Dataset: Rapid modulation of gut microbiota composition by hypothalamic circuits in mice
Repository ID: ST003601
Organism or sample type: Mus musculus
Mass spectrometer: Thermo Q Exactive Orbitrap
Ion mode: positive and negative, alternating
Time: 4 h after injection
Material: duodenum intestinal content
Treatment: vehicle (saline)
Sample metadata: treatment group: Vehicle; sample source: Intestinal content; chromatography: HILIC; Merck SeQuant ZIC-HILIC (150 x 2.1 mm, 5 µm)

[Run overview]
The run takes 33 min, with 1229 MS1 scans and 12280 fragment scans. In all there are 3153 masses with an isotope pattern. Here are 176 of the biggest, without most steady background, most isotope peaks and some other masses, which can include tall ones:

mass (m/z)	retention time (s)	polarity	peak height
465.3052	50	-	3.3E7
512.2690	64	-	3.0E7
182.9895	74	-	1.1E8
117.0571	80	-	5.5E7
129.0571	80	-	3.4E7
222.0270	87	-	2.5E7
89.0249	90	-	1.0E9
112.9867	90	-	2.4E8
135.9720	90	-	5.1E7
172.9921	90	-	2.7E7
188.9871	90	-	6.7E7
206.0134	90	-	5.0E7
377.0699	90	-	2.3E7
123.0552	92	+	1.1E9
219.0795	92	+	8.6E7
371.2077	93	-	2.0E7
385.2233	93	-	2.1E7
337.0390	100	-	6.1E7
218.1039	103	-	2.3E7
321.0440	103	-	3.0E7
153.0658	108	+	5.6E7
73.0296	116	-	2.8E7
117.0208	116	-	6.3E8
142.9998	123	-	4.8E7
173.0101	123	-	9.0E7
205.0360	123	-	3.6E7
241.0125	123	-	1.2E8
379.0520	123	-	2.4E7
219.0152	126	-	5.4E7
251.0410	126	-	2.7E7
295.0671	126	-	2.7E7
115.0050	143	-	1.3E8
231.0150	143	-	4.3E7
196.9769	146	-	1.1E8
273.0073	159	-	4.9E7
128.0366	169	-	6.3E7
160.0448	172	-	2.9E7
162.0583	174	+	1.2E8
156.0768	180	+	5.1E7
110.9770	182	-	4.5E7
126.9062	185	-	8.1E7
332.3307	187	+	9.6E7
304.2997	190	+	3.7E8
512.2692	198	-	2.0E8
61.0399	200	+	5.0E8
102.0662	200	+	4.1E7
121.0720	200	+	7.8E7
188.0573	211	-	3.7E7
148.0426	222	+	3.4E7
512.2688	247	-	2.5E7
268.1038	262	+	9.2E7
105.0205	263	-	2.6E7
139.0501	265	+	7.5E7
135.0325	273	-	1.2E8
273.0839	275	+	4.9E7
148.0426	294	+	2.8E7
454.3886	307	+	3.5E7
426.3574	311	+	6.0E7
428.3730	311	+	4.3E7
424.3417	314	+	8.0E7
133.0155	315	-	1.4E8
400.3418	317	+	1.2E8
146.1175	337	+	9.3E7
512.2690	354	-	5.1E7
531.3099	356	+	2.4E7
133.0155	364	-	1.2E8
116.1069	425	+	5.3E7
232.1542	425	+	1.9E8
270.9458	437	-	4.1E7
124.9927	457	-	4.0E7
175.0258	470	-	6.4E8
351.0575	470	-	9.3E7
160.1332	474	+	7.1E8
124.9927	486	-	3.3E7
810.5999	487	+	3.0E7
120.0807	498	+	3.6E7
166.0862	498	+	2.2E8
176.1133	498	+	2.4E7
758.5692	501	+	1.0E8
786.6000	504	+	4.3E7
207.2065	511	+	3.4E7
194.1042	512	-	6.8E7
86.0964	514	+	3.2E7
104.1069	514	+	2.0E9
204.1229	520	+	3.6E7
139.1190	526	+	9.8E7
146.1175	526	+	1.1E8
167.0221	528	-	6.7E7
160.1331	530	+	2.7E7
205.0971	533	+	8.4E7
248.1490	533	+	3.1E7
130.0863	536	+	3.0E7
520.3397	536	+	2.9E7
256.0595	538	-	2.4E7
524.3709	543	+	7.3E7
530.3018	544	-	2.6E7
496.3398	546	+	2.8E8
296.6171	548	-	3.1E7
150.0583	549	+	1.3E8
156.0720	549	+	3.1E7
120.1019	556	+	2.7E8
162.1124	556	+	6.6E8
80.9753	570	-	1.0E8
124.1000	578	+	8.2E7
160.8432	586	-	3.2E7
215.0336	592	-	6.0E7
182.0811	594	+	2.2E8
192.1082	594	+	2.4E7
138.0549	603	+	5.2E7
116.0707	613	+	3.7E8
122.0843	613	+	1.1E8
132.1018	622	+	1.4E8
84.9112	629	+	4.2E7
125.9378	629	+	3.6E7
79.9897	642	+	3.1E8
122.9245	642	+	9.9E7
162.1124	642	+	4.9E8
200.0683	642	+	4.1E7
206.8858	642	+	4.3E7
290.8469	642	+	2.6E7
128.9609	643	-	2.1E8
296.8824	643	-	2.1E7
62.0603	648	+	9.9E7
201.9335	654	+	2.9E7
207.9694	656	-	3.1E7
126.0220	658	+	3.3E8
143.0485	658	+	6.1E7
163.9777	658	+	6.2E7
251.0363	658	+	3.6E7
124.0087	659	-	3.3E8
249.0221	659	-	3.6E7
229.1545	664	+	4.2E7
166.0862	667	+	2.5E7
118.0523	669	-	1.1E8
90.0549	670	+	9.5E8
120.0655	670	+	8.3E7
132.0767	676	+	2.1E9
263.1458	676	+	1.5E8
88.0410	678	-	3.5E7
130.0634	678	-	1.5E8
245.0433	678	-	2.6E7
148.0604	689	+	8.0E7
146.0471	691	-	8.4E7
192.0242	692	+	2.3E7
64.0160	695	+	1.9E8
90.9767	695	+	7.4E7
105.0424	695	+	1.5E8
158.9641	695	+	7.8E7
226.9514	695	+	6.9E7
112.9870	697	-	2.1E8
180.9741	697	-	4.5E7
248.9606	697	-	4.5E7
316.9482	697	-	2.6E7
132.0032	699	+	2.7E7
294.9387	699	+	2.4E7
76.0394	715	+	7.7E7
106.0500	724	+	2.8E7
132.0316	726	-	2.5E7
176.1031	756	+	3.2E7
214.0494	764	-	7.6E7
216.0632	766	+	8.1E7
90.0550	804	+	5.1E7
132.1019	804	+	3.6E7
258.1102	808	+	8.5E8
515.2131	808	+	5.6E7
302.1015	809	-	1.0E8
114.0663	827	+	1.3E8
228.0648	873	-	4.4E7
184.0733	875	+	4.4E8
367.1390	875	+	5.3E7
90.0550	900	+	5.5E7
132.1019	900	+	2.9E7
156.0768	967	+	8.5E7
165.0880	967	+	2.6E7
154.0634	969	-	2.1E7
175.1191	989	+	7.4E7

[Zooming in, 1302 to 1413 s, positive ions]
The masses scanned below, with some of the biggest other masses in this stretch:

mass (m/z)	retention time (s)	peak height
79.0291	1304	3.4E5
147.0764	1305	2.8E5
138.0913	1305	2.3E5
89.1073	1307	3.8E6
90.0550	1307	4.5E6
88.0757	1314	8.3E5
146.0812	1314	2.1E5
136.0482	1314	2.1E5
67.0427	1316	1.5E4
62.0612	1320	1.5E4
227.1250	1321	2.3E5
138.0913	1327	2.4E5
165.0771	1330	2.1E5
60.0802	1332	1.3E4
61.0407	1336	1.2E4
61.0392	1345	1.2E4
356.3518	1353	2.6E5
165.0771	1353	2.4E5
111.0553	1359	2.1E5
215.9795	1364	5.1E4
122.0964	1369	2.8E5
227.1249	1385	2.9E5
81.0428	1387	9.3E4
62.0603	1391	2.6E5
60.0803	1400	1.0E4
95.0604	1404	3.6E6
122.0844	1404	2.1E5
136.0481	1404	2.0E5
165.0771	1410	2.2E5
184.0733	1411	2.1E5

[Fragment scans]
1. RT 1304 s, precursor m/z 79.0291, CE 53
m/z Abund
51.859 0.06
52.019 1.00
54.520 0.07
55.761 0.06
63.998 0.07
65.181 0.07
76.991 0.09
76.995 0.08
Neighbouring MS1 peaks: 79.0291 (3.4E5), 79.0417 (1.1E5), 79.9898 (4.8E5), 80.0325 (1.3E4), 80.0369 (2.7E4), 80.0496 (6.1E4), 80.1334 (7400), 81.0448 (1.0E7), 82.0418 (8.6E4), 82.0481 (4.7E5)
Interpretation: Likely formula C4H2N2 ([M+H]+, ion C4H3N2+).
Peak assignments:
52.019 C3H2N+ (loss of HCN)

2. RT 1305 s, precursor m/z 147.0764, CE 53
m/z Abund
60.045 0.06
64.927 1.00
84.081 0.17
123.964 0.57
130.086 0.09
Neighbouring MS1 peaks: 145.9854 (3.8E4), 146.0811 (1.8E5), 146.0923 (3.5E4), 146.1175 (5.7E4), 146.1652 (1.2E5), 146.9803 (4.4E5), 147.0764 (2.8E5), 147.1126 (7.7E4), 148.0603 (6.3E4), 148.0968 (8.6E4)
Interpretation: Ion formula C5H11N2O3+; adduct and structure open. Some main peaks are unassigned, so the spectrum may be mixed. The spectrum may be mixed.

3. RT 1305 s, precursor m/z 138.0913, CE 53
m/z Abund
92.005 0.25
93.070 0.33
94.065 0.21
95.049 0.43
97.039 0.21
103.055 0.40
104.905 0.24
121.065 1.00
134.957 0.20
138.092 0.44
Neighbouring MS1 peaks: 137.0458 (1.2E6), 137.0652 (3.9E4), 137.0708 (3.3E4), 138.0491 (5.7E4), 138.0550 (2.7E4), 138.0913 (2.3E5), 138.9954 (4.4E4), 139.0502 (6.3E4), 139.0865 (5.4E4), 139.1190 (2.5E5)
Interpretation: [M+H]+ of C8H11NO; best candidate, uncertain: Tyramine, NCCc1ccc(O)cc1.
Peak assignments:
93.070 C7H9+ (loss of CH3NO)
94.065 C6H8N+ (loss of C2H4O)
95.049 C6H7O+ (loss of C2H5N)
103.055 C8H7+ (loss of H2O + NH3)
121.065 C8H9O+ (loss of NH3)
138.092 precursor
Candidates for C8H11NO [M+H]+, with the chance of each:
Tyramine, NCCc1ccc(O)cc1 0.51
Phenoxyethylamine, NCCOc1ccccc1 0.08
none of these 0.41

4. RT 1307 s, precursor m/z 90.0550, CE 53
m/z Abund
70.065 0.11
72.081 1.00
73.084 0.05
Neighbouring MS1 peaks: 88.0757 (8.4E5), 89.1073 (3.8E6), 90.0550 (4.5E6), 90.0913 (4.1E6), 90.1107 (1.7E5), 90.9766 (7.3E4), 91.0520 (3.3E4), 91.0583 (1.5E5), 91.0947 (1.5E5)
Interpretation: Ion formula C3H8NO2+; adduct and structure open. Some main peaks are unassigned, so the spectrum may be mixed.

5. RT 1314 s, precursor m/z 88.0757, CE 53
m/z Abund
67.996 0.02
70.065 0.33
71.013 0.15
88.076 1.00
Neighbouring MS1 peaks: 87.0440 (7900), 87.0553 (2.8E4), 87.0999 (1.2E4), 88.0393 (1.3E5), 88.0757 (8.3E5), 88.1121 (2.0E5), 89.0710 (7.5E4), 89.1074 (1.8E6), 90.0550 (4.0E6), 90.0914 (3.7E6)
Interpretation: Likely formula C4H9NO ([M+H]+, ion C4H10NO+).
Peak assignments:
70.065 C4H8N+ (loss of H2O)
88.076 precursor
Candidates for C4H9NO [M+H]+, with the chance of each:
2-(1-Aziridinyl)ethanol, OCCN1CC1 0.26
(1-methylaziridin-2-yl)methanol, CN1CC1CO 0.04
2-aminobut-3-en-2-ol, C=CC(C)(N)O 0.04
none of these 0.66

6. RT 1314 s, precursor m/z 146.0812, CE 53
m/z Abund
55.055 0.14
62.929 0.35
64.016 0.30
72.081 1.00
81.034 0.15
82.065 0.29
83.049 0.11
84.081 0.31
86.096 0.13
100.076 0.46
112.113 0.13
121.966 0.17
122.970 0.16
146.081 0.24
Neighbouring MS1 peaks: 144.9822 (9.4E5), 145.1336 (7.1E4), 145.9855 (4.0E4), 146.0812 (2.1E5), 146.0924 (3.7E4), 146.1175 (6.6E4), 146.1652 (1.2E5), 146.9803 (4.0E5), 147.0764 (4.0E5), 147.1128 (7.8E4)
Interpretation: Likely formula C6H11NO3 ([M+H]+, ion C6H12NO3+). Class: Carboxylic acids and derivatives. The spectrum may be mixed.
Peak assignments:
55.055 C4H7+ (loss of C2H5NO3)
72.081 C4H10N+ (loss of C2H2O3)
81.034 C5H5O+
82.065 C5H8N+ (loss of CH2O2 + H2O)
83.049 C5H7O+ (loss of CH5NO2)
84.081 C5H10N+ (loss of CH2O3)
100.076 C5H10NO+ (loss of CH2O2)
146.081 precursor
Candidates for C6H11NO3 [M+H]+, with the chance of each:
O=C(O)C1CCC(O)CN1 0.07
3-amino-4-methyl-2-oxopentanoic acid, CC(C)C(N)C(=O)C(=O)O 0.05
2-formamido-3-methylbutanoic acid, CC(C)C(NC=O)C(=O)O 0.05
none of these 0.83

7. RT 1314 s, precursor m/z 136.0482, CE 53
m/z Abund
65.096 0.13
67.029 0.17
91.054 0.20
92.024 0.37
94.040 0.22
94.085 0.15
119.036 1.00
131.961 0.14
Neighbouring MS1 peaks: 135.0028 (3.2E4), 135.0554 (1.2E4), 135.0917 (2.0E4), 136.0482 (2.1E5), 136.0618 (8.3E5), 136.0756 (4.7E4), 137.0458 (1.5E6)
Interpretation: Ion formula C4H7N3NaO+; adduct and structure open. Another ion of the same compound would help confirm this. The spectrum may be mixed.

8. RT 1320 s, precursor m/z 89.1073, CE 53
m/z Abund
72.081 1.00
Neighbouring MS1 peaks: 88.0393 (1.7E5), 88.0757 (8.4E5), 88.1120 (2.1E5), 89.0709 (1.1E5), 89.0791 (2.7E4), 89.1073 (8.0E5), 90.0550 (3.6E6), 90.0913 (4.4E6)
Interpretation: [M+H]+ of C4H12N2, probably Putrescine, NCCCCN.
Peak assignments:
72.081 C4H10N+ (loss of NH3)
Candidates for C4H12N2 [M+H]+, with the chance of each:
Putrescine, NCCCCN 0.90
none of these 0.10

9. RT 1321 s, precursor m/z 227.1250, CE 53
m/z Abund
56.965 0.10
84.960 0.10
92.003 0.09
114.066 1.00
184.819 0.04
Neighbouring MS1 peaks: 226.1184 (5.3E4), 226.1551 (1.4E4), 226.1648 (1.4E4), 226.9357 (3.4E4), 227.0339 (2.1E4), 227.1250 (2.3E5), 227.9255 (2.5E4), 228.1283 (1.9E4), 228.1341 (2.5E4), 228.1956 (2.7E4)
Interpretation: Ion formula C8H15N6O2+; adduct and structure open. This scan alone may not settle the call.
Peak assignments:
114.066 C4H8N3O+

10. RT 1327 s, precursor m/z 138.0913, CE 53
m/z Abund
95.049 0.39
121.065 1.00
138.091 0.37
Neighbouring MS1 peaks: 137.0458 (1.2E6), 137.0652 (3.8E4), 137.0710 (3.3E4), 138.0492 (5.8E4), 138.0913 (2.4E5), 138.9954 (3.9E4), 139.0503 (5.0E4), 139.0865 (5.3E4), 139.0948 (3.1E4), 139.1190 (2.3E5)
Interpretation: Ion formula C8H12NO+; adduct and structure open. This scan alone may not settle the call.
Peak assignments:
95.049 C6H7O+ (loss of C2H5N)
121.065 C8H9O+ (loss of NH3)
138.091 precursor

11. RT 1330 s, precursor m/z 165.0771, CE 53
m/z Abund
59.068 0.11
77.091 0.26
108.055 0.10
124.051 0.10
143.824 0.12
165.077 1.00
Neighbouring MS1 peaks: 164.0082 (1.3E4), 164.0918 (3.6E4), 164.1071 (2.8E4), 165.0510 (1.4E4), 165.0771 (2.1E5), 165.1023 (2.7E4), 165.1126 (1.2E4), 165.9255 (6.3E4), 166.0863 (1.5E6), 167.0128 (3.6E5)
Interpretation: Ion formula C7H9N4O+; adduct and structure open.

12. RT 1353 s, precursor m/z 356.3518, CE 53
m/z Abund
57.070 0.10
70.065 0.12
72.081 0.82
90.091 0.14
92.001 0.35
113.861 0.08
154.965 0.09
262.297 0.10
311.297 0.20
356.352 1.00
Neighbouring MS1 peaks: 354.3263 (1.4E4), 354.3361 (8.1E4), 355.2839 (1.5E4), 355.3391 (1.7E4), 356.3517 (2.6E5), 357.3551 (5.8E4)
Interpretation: Likely formula C22H45NO2 ([M+H]+, ion C22H46NO2+). This scan alone may not settle the call.
Peak assignments:
57.070 C4H9+
70.065 C4H8N+
72.081 C4H10N+
90.091 C4H12NO+
356.352 precursor
Candidates for C22H45NO2 [M+H]+, with the chance of each:
2-(dimethylamino)ethyl octadecanoate, CCCCCCCCCCCCCCCCCC(=O)OCCN(C)C 0.42
none of these 0.58

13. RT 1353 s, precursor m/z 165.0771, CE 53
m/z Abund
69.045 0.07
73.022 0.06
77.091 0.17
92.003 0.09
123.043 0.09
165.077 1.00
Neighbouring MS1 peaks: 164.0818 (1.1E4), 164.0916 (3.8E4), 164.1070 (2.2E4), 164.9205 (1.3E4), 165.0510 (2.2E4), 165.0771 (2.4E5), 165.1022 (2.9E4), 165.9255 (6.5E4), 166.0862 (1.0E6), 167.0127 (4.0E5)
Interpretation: Best ion formula, uncertain: C7H9N4O+. This scan alone may not settle the call.

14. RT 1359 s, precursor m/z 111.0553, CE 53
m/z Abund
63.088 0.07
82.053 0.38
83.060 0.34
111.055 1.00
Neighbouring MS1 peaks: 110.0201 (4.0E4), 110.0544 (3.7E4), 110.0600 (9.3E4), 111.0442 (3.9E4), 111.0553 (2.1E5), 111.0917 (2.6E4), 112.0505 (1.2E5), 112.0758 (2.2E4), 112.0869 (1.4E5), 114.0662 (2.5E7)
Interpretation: Likely formula C5H6N2O ([M+H]+, ion C5H7N2O+).
Peak assignments:
83.060 C4H7N2+ (loss of CO)
111.055 precursor
Candidates for C5H6N2O [M+H]+, with the chance of each:
Imidazole-4-acetaldehyde, O=CCc1c[nH]cn1 0.41
none of these 0.59

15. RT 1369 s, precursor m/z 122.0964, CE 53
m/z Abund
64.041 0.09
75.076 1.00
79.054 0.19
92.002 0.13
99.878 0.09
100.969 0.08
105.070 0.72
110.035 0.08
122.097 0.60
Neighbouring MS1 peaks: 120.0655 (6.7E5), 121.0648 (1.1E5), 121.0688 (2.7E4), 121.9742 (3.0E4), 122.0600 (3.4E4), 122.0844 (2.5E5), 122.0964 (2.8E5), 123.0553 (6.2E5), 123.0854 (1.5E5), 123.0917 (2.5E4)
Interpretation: Ion formula C8H12N+; adduct and structure open. The spectrum may be mixed.

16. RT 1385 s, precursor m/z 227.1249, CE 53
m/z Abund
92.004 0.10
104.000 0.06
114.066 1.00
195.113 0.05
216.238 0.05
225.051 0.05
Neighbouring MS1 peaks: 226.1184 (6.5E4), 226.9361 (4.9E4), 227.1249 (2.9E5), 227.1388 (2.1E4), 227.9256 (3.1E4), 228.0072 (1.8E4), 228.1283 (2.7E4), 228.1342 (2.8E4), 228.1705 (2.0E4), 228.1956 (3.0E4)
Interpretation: Ion formula C8H15N6O2+; adduct and structure open. This scan alone may not settle the call.
Peak assignments:
114.066 C4H8N3O+

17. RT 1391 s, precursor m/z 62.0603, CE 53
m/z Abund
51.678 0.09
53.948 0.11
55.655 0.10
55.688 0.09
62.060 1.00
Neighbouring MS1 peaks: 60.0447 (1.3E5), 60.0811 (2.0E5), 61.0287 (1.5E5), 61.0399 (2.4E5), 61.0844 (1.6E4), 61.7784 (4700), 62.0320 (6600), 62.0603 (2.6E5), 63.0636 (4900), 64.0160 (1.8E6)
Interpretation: Ion formula C2H8NO+; adduct and structure open. Possibly formed in the source.

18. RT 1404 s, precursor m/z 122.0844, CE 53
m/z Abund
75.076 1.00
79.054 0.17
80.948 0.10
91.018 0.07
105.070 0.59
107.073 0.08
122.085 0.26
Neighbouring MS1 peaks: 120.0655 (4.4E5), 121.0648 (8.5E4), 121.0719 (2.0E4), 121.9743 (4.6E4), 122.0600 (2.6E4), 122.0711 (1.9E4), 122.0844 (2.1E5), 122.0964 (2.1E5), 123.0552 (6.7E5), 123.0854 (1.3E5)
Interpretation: Fragments with one fitting formula: 79.054 C6H7+. The spectrum may be mixed.

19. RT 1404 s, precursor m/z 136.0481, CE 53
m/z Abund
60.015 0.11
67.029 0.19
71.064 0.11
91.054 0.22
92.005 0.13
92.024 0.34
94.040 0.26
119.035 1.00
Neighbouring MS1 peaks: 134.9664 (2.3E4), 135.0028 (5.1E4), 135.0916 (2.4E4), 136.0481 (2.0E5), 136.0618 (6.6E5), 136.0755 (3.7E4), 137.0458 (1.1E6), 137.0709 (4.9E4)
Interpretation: Ion formula C4H7N3NaO+; adduct and structure open. Another ion of the same compound would help confirm this. The spectrum may be mixed.

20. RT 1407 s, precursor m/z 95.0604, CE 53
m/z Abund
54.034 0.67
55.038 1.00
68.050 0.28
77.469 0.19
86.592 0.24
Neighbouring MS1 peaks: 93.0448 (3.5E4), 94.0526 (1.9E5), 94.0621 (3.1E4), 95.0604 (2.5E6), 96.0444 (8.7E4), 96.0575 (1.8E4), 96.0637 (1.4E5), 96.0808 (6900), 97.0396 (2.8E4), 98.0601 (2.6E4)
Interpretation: Ion formula C5H7N2+; adduct and structure open. Some main peaks are unassigned, so the spectrum may be mixed.

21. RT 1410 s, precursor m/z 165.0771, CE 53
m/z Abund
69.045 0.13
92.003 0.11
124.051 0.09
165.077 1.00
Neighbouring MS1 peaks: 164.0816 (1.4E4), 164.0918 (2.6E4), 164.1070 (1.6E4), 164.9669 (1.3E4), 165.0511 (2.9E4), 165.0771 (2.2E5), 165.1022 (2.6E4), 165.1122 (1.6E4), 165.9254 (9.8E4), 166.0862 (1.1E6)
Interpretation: Ion formula C7H9N4O+; adduct and structure open.
Peak assignments:
69.045 C3H5N2+ (loss of C4H4N2O)
124.051 C5H6N3O+ (loss of C2H3N)
165.077 precursor

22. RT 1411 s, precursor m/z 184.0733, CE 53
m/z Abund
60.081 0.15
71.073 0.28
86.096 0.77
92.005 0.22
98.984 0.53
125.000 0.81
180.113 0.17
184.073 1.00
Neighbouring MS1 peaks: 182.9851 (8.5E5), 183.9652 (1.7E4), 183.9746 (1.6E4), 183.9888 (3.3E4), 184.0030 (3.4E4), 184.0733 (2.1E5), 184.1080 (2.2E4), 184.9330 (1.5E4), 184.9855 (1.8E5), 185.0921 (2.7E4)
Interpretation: Ion formula C5H15NO4P+; adduct and structure open.
Peak assignments:
60.081 C3H10N+
86.096 C5H12N+ (loss of H3PO4)
98.984 H4O4P+ (loss of C5H11N)
125.000 C2H6O4P+ (loss of C3H9N)
184.073 precursor

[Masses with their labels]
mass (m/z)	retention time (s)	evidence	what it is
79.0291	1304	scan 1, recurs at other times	probably C4H2N2 [M+H]+ (perhaps background, or a peak's tail)
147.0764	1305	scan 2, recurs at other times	probably C5H11N2O3+ (the spectrum may be mixed) (perhaps background, or a peak's tail)
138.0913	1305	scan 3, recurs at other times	tentatively Tyramine, C8H11NO [M+H]+ (perhaps background, or a peak's tail)
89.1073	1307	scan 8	likely Putrescine, C4H12N2 [M+H]+
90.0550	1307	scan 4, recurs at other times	probably C3H8NO2+ (the spectrum may be mixed) (perhaps background, or a peak's tail)
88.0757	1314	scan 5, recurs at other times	probably C4H9NO [M+H]+ (perhaps background, or a peak's tail)
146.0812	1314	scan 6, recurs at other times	probably C6H11NO3 [M+H]+ (the spectrum may be mixed) (perhaps background, or a peak's tail)
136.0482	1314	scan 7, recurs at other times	probably C4H7N3NaO+ (the spectrum may be mixed) (perhaps background, or a peak's tail)
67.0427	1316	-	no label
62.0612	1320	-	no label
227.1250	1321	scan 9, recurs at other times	probably C8H15N6O2+ (perhaps background, or a peak's tail)
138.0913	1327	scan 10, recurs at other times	probably C8H12NO+ (perhaps background, or a peak's tail)
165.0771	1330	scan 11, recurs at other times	probably C7H9N4O+ (perhaps background, or a peak's tail)
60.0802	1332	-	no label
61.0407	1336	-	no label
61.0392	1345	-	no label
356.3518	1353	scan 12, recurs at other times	probably C22H45NO2 [M+H]+ (perhaps background, or a peak's tail)
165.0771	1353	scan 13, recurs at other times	tentatively C7H9N4O+ (perhaps background, or a peak's tail)
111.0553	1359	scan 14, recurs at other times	probably C5H6N2O [M+H]+ (perhaps background, or a peak's tail)
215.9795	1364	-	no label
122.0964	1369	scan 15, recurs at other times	probably C8H12N+ (the spectrum may be mixed) (perhaps background, or a peak's tail)
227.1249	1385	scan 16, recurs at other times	probably C8H15N6O2+ (perhaps background, or a peak's tail)
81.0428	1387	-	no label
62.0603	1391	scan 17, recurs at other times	probably C2H8NO+ (perhaps background, or a peak's tail)
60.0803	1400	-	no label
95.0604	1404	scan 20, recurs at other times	probably C5H7N2+ (the spectrum may be mixed) (perhaps background, or a peak's tail)
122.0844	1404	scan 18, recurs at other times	no label (perhaps background, or a peak's tail)
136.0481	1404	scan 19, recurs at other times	probably C4H7N3NaO+ (the spectrum may be mixed) (perhaps background, or a peak's tail)
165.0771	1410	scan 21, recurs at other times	C7H9N4O+ (perhaps background, or a peak's tail)
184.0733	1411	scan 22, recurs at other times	C5H15NO4P+ (perhaps background, or a peak's tail)